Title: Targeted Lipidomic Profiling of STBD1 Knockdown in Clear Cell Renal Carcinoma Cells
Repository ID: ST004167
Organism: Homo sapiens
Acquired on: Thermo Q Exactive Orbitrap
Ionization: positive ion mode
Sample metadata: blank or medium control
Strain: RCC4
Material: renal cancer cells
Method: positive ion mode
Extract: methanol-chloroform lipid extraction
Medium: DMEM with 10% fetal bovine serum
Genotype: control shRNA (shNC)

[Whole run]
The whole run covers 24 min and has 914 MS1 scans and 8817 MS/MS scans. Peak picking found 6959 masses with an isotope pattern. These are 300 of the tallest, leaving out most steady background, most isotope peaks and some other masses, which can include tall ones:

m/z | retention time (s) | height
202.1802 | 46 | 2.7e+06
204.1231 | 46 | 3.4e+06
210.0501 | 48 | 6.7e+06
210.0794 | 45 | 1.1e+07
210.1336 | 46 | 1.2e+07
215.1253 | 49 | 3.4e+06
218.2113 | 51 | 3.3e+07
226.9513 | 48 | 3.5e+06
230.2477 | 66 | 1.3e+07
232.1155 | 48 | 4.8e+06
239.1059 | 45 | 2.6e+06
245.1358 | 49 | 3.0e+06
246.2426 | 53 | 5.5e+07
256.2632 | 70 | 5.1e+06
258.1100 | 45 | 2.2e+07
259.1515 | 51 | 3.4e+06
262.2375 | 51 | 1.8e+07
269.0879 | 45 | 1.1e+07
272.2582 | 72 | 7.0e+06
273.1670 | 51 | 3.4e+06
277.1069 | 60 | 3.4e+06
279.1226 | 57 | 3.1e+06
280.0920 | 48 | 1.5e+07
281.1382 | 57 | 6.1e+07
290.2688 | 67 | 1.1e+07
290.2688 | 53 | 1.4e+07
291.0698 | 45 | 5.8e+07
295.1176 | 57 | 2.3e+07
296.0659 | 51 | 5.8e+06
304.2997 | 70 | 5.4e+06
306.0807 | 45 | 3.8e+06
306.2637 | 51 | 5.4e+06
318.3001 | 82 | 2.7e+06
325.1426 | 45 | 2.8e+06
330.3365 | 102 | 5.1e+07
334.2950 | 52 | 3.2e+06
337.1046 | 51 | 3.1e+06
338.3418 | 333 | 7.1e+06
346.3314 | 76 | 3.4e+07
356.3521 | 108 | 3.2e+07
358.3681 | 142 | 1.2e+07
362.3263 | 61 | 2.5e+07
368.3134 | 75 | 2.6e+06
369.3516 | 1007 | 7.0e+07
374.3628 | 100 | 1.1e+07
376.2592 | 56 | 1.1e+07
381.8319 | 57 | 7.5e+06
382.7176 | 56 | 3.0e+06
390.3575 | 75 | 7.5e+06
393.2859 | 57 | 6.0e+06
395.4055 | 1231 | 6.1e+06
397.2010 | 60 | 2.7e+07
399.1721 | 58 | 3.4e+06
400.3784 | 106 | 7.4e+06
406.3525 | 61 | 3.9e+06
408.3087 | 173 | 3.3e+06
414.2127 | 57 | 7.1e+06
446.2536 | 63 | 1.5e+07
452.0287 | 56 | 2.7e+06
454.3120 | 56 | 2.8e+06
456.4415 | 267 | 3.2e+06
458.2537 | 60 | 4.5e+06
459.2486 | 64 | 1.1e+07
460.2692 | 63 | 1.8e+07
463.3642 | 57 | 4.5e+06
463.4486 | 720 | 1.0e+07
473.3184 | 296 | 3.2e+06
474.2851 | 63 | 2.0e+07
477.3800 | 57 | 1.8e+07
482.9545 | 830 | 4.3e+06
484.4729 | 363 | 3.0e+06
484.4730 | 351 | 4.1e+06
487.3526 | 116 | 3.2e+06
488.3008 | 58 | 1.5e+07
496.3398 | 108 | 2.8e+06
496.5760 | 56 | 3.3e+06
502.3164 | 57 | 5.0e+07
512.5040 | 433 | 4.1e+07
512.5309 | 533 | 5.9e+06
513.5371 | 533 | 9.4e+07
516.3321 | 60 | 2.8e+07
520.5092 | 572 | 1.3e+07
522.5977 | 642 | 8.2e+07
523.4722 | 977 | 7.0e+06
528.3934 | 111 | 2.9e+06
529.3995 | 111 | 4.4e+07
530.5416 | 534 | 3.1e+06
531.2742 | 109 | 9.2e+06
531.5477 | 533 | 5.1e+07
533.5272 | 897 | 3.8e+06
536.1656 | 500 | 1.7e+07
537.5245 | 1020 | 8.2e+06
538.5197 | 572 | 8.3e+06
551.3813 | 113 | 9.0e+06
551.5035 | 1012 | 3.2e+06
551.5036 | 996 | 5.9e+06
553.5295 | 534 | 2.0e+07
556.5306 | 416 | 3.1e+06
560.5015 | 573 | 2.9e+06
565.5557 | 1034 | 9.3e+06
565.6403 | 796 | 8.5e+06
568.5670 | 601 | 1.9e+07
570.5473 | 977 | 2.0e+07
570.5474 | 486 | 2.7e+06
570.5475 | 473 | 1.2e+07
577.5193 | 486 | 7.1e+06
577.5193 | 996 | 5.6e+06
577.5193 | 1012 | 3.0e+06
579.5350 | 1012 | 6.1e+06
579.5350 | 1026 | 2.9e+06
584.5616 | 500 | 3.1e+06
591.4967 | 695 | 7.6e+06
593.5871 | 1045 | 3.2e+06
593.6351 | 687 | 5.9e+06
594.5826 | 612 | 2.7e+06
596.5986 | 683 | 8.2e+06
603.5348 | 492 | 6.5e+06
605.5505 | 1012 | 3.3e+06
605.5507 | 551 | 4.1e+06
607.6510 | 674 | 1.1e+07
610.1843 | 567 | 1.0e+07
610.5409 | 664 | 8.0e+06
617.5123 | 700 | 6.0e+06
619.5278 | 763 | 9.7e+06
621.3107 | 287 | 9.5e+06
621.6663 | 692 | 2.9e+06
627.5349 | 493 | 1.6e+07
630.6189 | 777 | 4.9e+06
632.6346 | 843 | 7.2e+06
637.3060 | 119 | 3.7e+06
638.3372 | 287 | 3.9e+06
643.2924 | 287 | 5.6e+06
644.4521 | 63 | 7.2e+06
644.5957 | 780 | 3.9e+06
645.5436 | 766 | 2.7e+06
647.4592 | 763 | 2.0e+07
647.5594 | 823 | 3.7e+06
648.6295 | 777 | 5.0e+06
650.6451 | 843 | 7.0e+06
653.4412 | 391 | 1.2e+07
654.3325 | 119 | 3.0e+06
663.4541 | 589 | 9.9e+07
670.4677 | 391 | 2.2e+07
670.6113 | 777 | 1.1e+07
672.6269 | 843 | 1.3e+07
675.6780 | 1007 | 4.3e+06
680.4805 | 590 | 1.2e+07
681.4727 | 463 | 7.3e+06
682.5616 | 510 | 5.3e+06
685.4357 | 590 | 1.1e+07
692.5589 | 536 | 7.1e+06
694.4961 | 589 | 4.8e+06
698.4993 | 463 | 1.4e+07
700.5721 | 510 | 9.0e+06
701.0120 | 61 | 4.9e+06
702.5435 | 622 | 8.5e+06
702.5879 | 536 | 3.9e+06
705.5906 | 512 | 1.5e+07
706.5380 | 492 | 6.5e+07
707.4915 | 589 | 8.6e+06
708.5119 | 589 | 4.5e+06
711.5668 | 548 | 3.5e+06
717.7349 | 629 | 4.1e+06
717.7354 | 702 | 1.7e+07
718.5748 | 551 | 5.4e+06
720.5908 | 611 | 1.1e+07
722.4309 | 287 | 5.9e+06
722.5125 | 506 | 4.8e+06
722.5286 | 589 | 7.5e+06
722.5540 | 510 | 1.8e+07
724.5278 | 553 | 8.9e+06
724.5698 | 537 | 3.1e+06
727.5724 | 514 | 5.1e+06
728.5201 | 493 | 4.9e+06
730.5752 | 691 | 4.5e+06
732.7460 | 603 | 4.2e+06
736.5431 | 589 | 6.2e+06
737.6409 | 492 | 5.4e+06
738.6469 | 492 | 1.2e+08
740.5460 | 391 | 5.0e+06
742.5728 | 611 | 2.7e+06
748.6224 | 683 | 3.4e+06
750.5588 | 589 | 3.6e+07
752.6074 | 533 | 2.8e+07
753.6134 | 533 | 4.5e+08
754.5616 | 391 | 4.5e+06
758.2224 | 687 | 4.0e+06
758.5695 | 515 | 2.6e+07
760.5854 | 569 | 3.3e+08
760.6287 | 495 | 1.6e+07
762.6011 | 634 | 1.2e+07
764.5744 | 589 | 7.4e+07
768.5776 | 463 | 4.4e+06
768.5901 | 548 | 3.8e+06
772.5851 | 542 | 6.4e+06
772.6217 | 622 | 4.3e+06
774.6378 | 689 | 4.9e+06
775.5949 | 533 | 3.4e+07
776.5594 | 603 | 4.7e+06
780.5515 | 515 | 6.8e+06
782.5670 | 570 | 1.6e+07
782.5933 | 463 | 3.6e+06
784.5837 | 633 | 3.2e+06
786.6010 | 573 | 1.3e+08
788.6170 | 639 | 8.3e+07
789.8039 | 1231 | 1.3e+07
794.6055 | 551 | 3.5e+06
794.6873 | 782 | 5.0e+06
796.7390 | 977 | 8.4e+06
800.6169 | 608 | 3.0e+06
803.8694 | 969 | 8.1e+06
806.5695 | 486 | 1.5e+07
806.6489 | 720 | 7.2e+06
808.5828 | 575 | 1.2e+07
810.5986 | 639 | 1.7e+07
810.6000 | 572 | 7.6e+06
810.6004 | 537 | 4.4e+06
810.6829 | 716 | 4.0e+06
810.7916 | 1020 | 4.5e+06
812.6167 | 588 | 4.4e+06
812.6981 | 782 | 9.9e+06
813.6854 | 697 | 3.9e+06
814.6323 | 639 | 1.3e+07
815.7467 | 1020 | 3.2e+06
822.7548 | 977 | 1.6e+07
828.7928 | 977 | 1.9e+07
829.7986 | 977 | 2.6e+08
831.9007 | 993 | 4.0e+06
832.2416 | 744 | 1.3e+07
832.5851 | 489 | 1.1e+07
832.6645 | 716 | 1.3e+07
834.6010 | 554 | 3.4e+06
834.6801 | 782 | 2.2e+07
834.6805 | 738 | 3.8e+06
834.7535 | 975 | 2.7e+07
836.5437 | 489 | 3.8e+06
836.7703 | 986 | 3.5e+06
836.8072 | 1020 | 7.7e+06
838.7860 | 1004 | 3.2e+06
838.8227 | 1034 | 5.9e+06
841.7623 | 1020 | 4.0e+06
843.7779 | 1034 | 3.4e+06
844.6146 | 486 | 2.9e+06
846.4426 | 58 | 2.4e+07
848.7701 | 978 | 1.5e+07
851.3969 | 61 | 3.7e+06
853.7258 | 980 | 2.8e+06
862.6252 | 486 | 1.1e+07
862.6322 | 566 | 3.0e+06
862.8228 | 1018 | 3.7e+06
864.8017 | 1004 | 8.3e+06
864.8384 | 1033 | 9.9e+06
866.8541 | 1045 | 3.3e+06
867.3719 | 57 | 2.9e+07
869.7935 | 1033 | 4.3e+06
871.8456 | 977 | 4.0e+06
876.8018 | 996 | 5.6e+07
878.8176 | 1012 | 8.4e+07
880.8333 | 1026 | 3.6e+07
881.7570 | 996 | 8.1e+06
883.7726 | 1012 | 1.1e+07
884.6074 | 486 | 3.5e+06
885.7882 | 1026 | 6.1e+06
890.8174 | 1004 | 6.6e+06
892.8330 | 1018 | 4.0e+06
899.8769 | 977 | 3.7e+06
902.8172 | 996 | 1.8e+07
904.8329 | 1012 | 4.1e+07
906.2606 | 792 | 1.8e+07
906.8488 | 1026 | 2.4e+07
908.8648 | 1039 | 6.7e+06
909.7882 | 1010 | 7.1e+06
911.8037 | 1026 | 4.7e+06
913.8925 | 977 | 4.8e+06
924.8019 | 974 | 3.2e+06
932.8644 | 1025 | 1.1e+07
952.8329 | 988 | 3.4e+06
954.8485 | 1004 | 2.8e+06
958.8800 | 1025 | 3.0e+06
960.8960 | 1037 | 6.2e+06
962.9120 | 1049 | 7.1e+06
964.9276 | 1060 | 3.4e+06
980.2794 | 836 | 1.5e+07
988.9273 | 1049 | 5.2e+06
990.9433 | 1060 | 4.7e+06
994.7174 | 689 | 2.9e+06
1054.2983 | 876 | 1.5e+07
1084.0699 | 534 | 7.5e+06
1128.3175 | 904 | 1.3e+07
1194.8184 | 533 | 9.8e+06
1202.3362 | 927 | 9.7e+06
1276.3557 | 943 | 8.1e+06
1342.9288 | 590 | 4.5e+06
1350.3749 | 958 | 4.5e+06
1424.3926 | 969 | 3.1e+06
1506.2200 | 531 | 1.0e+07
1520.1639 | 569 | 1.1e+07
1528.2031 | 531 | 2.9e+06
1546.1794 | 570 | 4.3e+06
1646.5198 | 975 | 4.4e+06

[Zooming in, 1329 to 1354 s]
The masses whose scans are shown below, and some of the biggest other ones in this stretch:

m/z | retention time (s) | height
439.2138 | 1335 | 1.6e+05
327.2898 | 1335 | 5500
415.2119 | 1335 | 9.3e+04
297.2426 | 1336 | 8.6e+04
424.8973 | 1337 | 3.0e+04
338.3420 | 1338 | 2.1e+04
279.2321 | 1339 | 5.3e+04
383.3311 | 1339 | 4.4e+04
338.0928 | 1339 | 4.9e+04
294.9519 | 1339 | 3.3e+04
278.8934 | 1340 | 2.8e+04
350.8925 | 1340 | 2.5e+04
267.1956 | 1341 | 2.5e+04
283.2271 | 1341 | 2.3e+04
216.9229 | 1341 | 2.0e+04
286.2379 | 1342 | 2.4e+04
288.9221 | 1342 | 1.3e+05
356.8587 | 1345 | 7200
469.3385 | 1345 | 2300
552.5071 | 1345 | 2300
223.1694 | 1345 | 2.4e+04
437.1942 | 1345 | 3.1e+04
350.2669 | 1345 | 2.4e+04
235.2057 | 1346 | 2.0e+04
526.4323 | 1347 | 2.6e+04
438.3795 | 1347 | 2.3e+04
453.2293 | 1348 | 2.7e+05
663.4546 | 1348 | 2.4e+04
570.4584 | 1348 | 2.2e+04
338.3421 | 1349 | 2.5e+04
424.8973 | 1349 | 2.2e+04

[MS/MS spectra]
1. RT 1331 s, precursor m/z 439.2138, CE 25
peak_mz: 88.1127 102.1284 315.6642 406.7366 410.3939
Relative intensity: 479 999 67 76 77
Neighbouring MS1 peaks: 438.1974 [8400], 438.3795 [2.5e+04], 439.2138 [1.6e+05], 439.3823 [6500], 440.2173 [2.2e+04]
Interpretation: Small ions: 102.1284 C6H16N+, 88.1127 C5H14N+.

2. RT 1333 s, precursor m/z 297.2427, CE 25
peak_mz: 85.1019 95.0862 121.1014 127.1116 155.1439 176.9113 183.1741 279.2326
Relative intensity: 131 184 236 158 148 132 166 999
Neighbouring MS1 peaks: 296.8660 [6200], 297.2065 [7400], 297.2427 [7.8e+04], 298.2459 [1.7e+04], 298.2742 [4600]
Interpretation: Ion formula C18H33O3+; adduct and structure open. Likely class: Fatty Acyls.
Assigned peaks: 279.2326: C18H31O2+ (H2O lost) | 155.1439: C10H19O+ (C8H14O2 lost) | 127.1116: C8H15O+ (C10H18O2 lost) | 121.1014: C9H13+ (C9H20O3 lost) | 95.0862: C7H11+ | 85.1019: C6H13+

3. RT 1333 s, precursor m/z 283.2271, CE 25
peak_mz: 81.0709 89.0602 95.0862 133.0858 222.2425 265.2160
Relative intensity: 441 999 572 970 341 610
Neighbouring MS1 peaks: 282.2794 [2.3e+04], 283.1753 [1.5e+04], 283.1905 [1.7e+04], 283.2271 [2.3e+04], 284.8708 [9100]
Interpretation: C17H31O3+; most likely C17H30O3 as [M+H]+. No structure assigned. The spectrum may be mixed.
Assigned peaks: 95.0862: C7H11+ (C10H20O3 lost) | 81.0709: C6H9+

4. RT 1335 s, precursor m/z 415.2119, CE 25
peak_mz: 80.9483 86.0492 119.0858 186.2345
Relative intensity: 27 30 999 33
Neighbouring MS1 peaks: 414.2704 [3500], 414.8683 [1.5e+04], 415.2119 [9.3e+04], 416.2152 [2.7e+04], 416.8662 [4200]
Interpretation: Ion formula probably C24H31O6+.
Assigned peaks: 119.0858: C9H11+

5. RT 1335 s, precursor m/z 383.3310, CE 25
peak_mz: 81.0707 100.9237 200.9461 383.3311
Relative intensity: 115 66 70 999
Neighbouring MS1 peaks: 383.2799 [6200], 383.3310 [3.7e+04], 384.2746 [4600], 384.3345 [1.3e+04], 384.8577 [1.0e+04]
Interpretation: Ion formula probably C27H43O+.

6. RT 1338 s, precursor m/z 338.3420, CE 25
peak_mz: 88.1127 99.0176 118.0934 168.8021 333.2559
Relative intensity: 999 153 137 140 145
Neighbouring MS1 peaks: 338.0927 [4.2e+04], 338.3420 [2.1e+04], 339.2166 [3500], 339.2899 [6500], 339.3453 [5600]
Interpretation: Ion formula probably C22H44NO+. The spectrum may be mixed.
Assigned peaks: 88.1127: C5H14N+

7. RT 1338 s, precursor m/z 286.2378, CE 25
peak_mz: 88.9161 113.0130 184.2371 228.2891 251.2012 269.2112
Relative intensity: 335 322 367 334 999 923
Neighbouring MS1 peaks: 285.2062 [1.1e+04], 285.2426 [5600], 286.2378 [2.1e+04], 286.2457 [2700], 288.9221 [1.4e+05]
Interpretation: Ion formula probably C16H32NO3+.

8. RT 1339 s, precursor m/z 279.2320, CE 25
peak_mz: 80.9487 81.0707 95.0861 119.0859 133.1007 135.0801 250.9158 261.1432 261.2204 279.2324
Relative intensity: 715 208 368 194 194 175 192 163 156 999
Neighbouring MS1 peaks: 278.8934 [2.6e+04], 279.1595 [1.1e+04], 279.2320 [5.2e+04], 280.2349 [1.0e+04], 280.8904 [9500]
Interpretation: Ion formula C18H31O2+; adduct and structure open. The spectrum may be mixed.

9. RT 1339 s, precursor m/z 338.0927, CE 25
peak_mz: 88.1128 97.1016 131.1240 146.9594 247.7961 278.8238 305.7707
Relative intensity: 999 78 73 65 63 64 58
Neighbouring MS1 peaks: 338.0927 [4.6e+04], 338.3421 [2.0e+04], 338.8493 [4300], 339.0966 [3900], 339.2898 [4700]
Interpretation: Small ions: 97.1016 C7H13+, 88.1128 C5H14N+. Tentative formulas, best first: C18H16ClF3N+, score 0.30.

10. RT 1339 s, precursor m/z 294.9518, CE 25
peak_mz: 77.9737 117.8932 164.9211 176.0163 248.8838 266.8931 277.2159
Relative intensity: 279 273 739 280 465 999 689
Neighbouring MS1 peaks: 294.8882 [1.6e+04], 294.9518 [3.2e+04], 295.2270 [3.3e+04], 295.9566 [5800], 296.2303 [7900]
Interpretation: Reads as inorganic or metal-containing ion. The spectrum may be mixed.

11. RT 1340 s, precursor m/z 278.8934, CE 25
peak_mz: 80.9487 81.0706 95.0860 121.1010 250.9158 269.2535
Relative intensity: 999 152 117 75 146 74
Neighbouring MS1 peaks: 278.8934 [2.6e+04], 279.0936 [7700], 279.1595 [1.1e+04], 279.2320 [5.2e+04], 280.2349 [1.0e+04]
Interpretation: Reads as inorganic or metal-containing ion. This scan alone may not settle the call. The spectrum may be mixed.

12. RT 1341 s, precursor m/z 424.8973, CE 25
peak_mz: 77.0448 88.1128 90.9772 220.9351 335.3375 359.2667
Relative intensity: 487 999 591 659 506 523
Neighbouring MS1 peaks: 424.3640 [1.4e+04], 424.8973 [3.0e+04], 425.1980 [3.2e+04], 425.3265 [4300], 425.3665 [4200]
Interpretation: Reads as inorganic or metal-containing ion. This scan alone may not settle the call. The spectrum may be mixed.

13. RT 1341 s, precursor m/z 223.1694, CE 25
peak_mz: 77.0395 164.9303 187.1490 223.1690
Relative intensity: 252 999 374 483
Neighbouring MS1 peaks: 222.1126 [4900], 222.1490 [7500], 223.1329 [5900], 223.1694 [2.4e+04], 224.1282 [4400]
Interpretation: Ion formula probably C14H23O2+.

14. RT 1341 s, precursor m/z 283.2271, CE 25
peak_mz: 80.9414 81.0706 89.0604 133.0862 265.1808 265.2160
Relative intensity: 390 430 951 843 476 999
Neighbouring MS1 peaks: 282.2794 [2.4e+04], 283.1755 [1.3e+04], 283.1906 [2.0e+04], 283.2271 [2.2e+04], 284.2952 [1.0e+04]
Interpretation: C17H31O3+; most likely C17H30O3 as [M+H]+. No structure assigned. The spectrum may be mixed.
Assigned peaks: 81.0706: C6H9+

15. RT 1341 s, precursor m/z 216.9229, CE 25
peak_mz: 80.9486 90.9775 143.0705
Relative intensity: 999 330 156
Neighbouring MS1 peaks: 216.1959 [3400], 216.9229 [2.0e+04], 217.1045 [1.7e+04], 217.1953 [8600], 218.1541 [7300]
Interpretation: Likely salt cluster ion: C2H2O4ClNa4+. This scan alone may not settle the call. The spectrum may be mixed.

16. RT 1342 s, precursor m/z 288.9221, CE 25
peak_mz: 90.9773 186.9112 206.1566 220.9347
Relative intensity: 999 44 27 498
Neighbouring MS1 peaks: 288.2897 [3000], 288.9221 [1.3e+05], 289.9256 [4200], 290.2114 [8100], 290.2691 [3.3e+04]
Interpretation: Reads as inorganic or metal-containing ion.

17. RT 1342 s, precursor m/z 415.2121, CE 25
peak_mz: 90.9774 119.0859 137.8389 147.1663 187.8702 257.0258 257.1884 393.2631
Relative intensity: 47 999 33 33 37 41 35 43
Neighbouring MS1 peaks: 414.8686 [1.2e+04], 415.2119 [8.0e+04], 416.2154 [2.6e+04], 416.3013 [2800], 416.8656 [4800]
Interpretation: Ion formula probably C24H31O6+.
Structure candidates, most likely first: Schizandrin, COc1cc2c(c(OC)c1OC)-c1c(cc(OC)c(OC)c1OC)CC(C)(O)C(C)C2 as [M+H-H2O]+, p=47% | Dimethyldibenzylidene sorbitol, Cc1ccc(C2OC3COC(c4ccc(C)c(C)c4)OC3C(C(O)CO)O2)cc1C as [M+H]+, p=7% | none of these, p=46%
Assigned peaks: 119.0859: C9H11+

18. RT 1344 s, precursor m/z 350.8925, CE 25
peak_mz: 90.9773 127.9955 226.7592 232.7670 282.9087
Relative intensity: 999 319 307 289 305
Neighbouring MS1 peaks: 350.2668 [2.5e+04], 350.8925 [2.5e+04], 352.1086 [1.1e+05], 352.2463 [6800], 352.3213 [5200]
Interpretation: Reads as inorganic or metal-containing ion.

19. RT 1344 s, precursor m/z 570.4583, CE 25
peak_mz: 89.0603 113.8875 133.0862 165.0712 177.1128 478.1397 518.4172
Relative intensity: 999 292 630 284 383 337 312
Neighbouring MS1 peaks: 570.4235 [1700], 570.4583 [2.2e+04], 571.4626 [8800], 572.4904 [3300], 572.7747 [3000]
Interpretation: C29H64NO9+; most likely C29H60O9 as [M+NH4]+. No structure assigned. Likely class: Organooxygen compounds.
Assigned peaks: 177.1128: C8H17O4+ | 165.0712: C13H9+ | 133.0862: C6H13O3+ | 89.0603: C4H9O2+

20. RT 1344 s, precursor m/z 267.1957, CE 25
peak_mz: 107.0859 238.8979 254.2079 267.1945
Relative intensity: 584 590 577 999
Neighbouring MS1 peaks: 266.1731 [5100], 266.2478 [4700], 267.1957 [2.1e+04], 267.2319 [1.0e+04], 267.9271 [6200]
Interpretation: Ion formula probably C16H27O3+. This scan alone may not settle the call.

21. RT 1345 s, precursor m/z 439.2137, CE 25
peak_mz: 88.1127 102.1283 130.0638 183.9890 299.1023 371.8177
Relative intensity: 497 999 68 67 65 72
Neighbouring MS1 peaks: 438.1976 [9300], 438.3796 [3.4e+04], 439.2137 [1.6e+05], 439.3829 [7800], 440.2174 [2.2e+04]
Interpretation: Small ions: 102.1283 C6H16N+, 88.1127 C5H14N+.

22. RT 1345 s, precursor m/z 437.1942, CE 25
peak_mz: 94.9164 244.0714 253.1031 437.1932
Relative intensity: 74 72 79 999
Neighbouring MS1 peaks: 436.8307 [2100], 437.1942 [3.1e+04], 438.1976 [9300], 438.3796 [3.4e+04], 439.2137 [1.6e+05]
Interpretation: Ion formula probably C24H30NaO6+. Another ion of the same compound would help confirm this.

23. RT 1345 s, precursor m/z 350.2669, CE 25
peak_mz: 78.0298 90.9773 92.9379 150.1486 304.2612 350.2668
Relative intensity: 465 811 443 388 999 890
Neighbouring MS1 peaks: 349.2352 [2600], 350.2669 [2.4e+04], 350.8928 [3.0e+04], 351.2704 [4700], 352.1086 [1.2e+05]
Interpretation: Ion formula probably C19H37NNaO3+.

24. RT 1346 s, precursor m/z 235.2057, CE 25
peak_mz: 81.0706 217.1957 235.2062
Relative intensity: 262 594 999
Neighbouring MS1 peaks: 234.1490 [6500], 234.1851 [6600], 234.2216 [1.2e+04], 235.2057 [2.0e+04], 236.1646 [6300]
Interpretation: Ion formula C16H27O+; adduct and structure open. This scan alone may not settle the call.
Structure candidates for C16H26O [M+H]+, most likely first: C=C1C2CC(CC2C2CCCC(O)C2)C1(C)C, p=32% | CC12CCCC3CC1C1(CCCC1)C(O)C32C, p=5% | 1-(1-adamantyl)-2-cyclobutylethanol, OC(CC1CCC1)C12CC3CC(CC(C3)C1)C2, p=4% | none of these, p=59%
Assigned peaks: 235.2062: C16H27O+ precursor | 217.1957: C16H25+ (H2O lost) | 81.0706: C6H9+ (C10H18O lost)

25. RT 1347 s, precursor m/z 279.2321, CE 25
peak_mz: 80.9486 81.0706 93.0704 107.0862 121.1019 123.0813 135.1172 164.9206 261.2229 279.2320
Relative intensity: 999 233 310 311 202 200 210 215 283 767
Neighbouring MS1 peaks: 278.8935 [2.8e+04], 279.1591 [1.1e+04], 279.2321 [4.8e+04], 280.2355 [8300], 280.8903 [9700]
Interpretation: Ion formula probably C18H31O2+. The spectrum may be mixed.
Assigned peaks: 279.2320: C18H31O2+ precursor | 261.2229: C18H29O+ (H2O lost) | 135.1172: C10H15+ (C8H16O2 lost) | 123.0813: C8H11O+ (C10H20O lost) | 121.1019: C9H13+ (C9H18O2 lost) | 107.0862: C8H11+ (C10H20O2 lost) | 93.0704: C7H9+ (C11H22O2 lost) | 81.0706: C6H9+ (C12H22O2 lost)

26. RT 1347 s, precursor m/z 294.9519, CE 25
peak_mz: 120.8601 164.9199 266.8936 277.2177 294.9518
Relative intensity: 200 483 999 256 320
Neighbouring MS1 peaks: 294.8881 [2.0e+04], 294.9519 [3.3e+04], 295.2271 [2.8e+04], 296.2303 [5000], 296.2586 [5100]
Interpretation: Reads as inorganic or metal-containing ion. This scan alone may not settle the call. The spectrum may be mixed.

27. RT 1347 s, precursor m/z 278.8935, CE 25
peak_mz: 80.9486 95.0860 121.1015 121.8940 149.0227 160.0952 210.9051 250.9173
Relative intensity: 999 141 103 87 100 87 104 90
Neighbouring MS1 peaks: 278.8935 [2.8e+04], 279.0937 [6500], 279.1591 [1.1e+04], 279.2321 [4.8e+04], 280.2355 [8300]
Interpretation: Reads as inorganic or metal-containing ion. This scan alone may not settle the call. The spectrum may be mixed.

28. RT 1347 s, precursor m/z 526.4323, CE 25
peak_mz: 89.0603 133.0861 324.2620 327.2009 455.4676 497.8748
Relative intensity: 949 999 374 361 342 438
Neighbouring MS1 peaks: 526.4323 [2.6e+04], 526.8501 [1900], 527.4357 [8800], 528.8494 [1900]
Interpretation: Ion formula probably C27H60NO8+. This scan alone may not settle the call.
Structure candidates for C27H56O8 [M+NH4]+, most likely first: CCCCCCCCCCCCCOCCOCCOCCOCCOCCOCCOCCO, p=14% | none of these, p=86%

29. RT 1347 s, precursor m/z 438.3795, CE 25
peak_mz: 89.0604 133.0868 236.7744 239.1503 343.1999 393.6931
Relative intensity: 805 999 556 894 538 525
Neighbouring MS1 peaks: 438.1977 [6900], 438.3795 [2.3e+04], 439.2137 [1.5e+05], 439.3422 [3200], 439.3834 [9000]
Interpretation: C23H52NO6+; most likely C23H48O6 as [M+NH4]+. No structure assigned. Likely class: Organooxygen compounds.
Structure candidates for C23H48O6 [M+NH4]+, most likely first: 2-[2-[2-[2-(2-tridecoxyethoxy)ethoxy]ethoxy]ethoxy]ethanol, CCCCCCCCCCCCCOCCOCCOCCOCCOCCO, p=15% | CCCCCCCCCCCC(C)OCCOCCOCCOCCOCCO (in silico), p=5% | none of these, p=80%
Assigned peaks: 239.1503: C10H23O6+ (C13H29N lost)

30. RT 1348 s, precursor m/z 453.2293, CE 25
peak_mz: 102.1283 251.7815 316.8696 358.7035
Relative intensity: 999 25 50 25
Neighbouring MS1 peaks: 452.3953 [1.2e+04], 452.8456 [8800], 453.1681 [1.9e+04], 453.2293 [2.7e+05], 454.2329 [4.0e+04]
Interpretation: Small ions: 102.1283 C6H16N+.

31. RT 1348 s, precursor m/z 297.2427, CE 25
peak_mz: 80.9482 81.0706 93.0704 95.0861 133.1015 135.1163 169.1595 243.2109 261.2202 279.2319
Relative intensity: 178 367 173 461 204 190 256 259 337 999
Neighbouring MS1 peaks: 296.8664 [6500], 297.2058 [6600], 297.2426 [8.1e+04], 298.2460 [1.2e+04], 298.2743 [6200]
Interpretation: Ion formula C18H33O3+; adduct and structure open.

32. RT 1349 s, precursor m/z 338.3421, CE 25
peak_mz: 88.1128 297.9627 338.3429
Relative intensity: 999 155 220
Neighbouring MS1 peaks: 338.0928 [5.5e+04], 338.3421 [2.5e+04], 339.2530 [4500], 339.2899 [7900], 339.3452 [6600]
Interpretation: Ion formula C22H44NO+; adduct and structure open. This scan alone may not settle the call. The spectrum may be mixed.
Structure candidates for C22H43NO [M+H]+, most likely first: N-pentylheptadec-9-enamide, CCCCCCCC=CCCCCCCCC(=O)NCCCCC, p=28% | none of these, p=72%
Assigned peaks: 338.3429: C22H44NO+ precursor | 88.1128: C5H14N+

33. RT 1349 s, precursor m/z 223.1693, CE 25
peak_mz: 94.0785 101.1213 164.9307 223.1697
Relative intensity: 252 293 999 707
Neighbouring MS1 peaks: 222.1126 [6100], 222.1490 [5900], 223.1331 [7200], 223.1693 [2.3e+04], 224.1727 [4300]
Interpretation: Ion formula probably C14H23O2+. This scan alone may not settle the call.

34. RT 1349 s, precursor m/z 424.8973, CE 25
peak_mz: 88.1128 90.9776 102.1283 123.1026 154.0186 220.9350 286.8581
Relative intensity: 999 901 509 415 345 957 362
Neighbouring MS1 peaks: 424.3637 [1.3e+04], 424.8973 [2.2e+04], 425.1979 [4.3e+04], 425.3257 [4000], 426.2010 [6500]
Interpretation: Reads as inorganic or metal-containing ion. The spectrum may be mixed.

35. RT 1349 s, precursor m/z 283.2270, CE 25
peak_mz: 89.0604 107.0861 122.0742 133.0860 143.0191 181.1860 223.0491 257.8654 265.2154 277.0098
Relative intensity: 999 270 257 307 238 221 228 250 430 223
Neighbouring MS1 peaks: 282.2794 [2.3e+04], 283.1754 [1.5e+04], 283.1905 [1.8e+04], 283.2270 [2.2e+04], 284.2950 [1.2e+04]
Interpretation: Ion formula probably C17H31O3+. The spectrum may be mixed.
Structure candidates for C17H30O3 [M+H]+, most likely first: Listenolide, CCCCCCCCCCCC=C1C(=O)OC(C)C1O, p=14% | 5-hydroxy-3,4-dimethyl-5-undecylfuran-2-one, CCCCCCCCCCCC1(O)OC(=O)C(C)=C1C, p=5% | 2,5-dihexyl-4-hydroxy-2,3-dihydropyran-6-one, CCCCCCC1=C(O)CC(CCCCCC)OC1=O, p=4% | 4-hydroxy-5-methyl-2-undecyl-2,3-dihydropyran-6-one, CCCCCCCCCCCC1CC(O)=C(C)C(=O)O1, p=4% | none of these, p=73%
Assigned peaks: 122.0742: C8H10O+• | 107.0861: C8H11+ (C9H20O3 lost)

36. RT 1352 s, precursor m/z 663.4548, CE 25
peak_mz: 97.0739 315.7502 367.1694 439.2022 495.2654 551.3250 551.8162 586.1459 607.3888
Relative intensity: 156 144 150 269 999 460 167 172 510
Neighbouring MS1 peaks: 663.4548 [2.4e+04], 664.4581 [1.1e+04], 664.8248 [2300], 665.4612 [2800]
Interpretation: Ion formula C42H64O4P+; adduct and structure open. This scan alone may not settle the call.

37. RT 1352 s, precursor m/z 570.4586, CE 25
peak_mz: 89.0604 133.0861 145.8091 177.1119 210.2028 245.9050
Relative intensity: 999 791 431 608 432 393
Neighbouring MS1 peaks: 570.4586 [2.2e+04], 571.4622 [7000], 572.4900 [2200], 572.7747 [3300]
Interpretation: Ion formula probably C29H64NO9+. This scan alone may not settle the call.

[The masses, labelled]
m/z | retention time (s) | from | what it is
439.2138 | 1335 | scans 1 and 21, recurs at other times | no label (perhaps background, or a peak's tail)
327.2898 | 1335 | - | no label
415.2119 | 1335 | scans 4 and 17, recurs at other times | tentatively C24H31O6+ (perhaps background, or a peak's tail)
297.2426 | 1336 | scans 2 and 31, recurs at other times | C18H33O3+ (perhaps background, or a peak's tail)
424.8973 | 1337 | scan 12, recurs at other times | probably an inorganic or metal-containing ion (perhaps background, or a peak's tail)
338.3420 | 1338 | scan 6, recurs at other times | tentatively C22H44NO+ (the spectrum may be mixed) (perhaps background, or a peak's tail)
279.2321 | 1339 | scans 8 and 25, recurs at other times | probably C18H31O2+ (the spectrum may be mixed) (perhaps background, or a peak's tail)
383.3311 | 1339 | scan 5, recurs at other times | tentatively C27H43O+ (perhaps background, or a peak's tail)
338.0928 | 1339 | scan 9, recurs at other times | no label (perhaps background, or a peak's tail)
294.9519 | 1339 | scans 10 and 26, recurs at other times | probably an inorganic or metal-containing ion (perhaps background, or a peak's tail)
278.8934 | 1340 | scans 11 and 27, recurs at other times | probably an inorganic or metal-containing ion (perhaps background, or a peak's tail)
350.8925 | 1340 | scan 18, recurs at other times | probably an inorganic or metal-containing ion (perhaps background, or a peak's tail)
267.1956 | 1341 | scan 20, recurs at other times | tentatively C16H27O3+ (perhaps background, or a peak's tail)
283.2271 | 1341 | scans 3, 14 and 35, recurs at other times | probably C17H30O3 [M+H]+ (the spectrum may be mixed) (perhaps background, or a peak's tail)
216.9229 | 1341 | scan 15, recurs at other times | probably a salt cluster ion (perhaps background, or a peak's tail)
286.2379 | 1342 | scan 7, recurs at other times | tentatively C16H32NO3+ (perhaps background, or a peak's tail)
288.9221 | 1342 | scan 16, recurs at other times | probably an inorganic or metal-containing ion (perhaps background, or a peak's tail)
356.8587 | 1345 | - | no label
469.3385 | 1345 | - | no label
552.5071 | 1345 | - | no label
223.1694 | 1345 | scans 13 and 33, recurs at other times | tentatively C14H23O2+ (perhaps background, or a peak's tail)
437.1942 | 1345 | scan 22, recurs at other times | tentatively C24H30NaO6+ (perhaps background, or a peak's tail)
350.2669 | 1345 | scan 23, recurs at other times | tentatively C19H37NNaO3+ (perhaps background, or a peak's tail)
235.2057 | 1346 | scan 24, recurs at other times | probably C16H27O+ (perhaps background, or a peak's tail)
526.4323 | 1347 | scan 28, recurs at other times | tentatively C27H60NO8+ (perhaps background, or a peak's tail)
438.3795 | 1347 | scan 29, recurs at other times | probably C23H48O6 [M+NH4]+ (perhaps background, or a peak's tail)
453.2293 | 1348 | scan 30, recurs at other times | no label (perhaps background, or a peak's tail)
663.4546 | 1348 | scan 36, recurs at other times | probably C42H64O4P+ (perhaps background, or a peak's tail)
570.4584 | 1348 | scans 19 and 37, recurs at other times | probably C29H60O9 [M+NH4]+ (perhaps background, or a peak's tail)
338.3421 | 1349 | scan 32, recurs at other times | probably C22H44NO+ (the spectrum may be mixed) (perhaps background, or a peak's tail)
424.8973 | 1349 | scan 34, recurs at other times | probably an inorganic or metal-containing ion (perhaps background, or a peak's tail)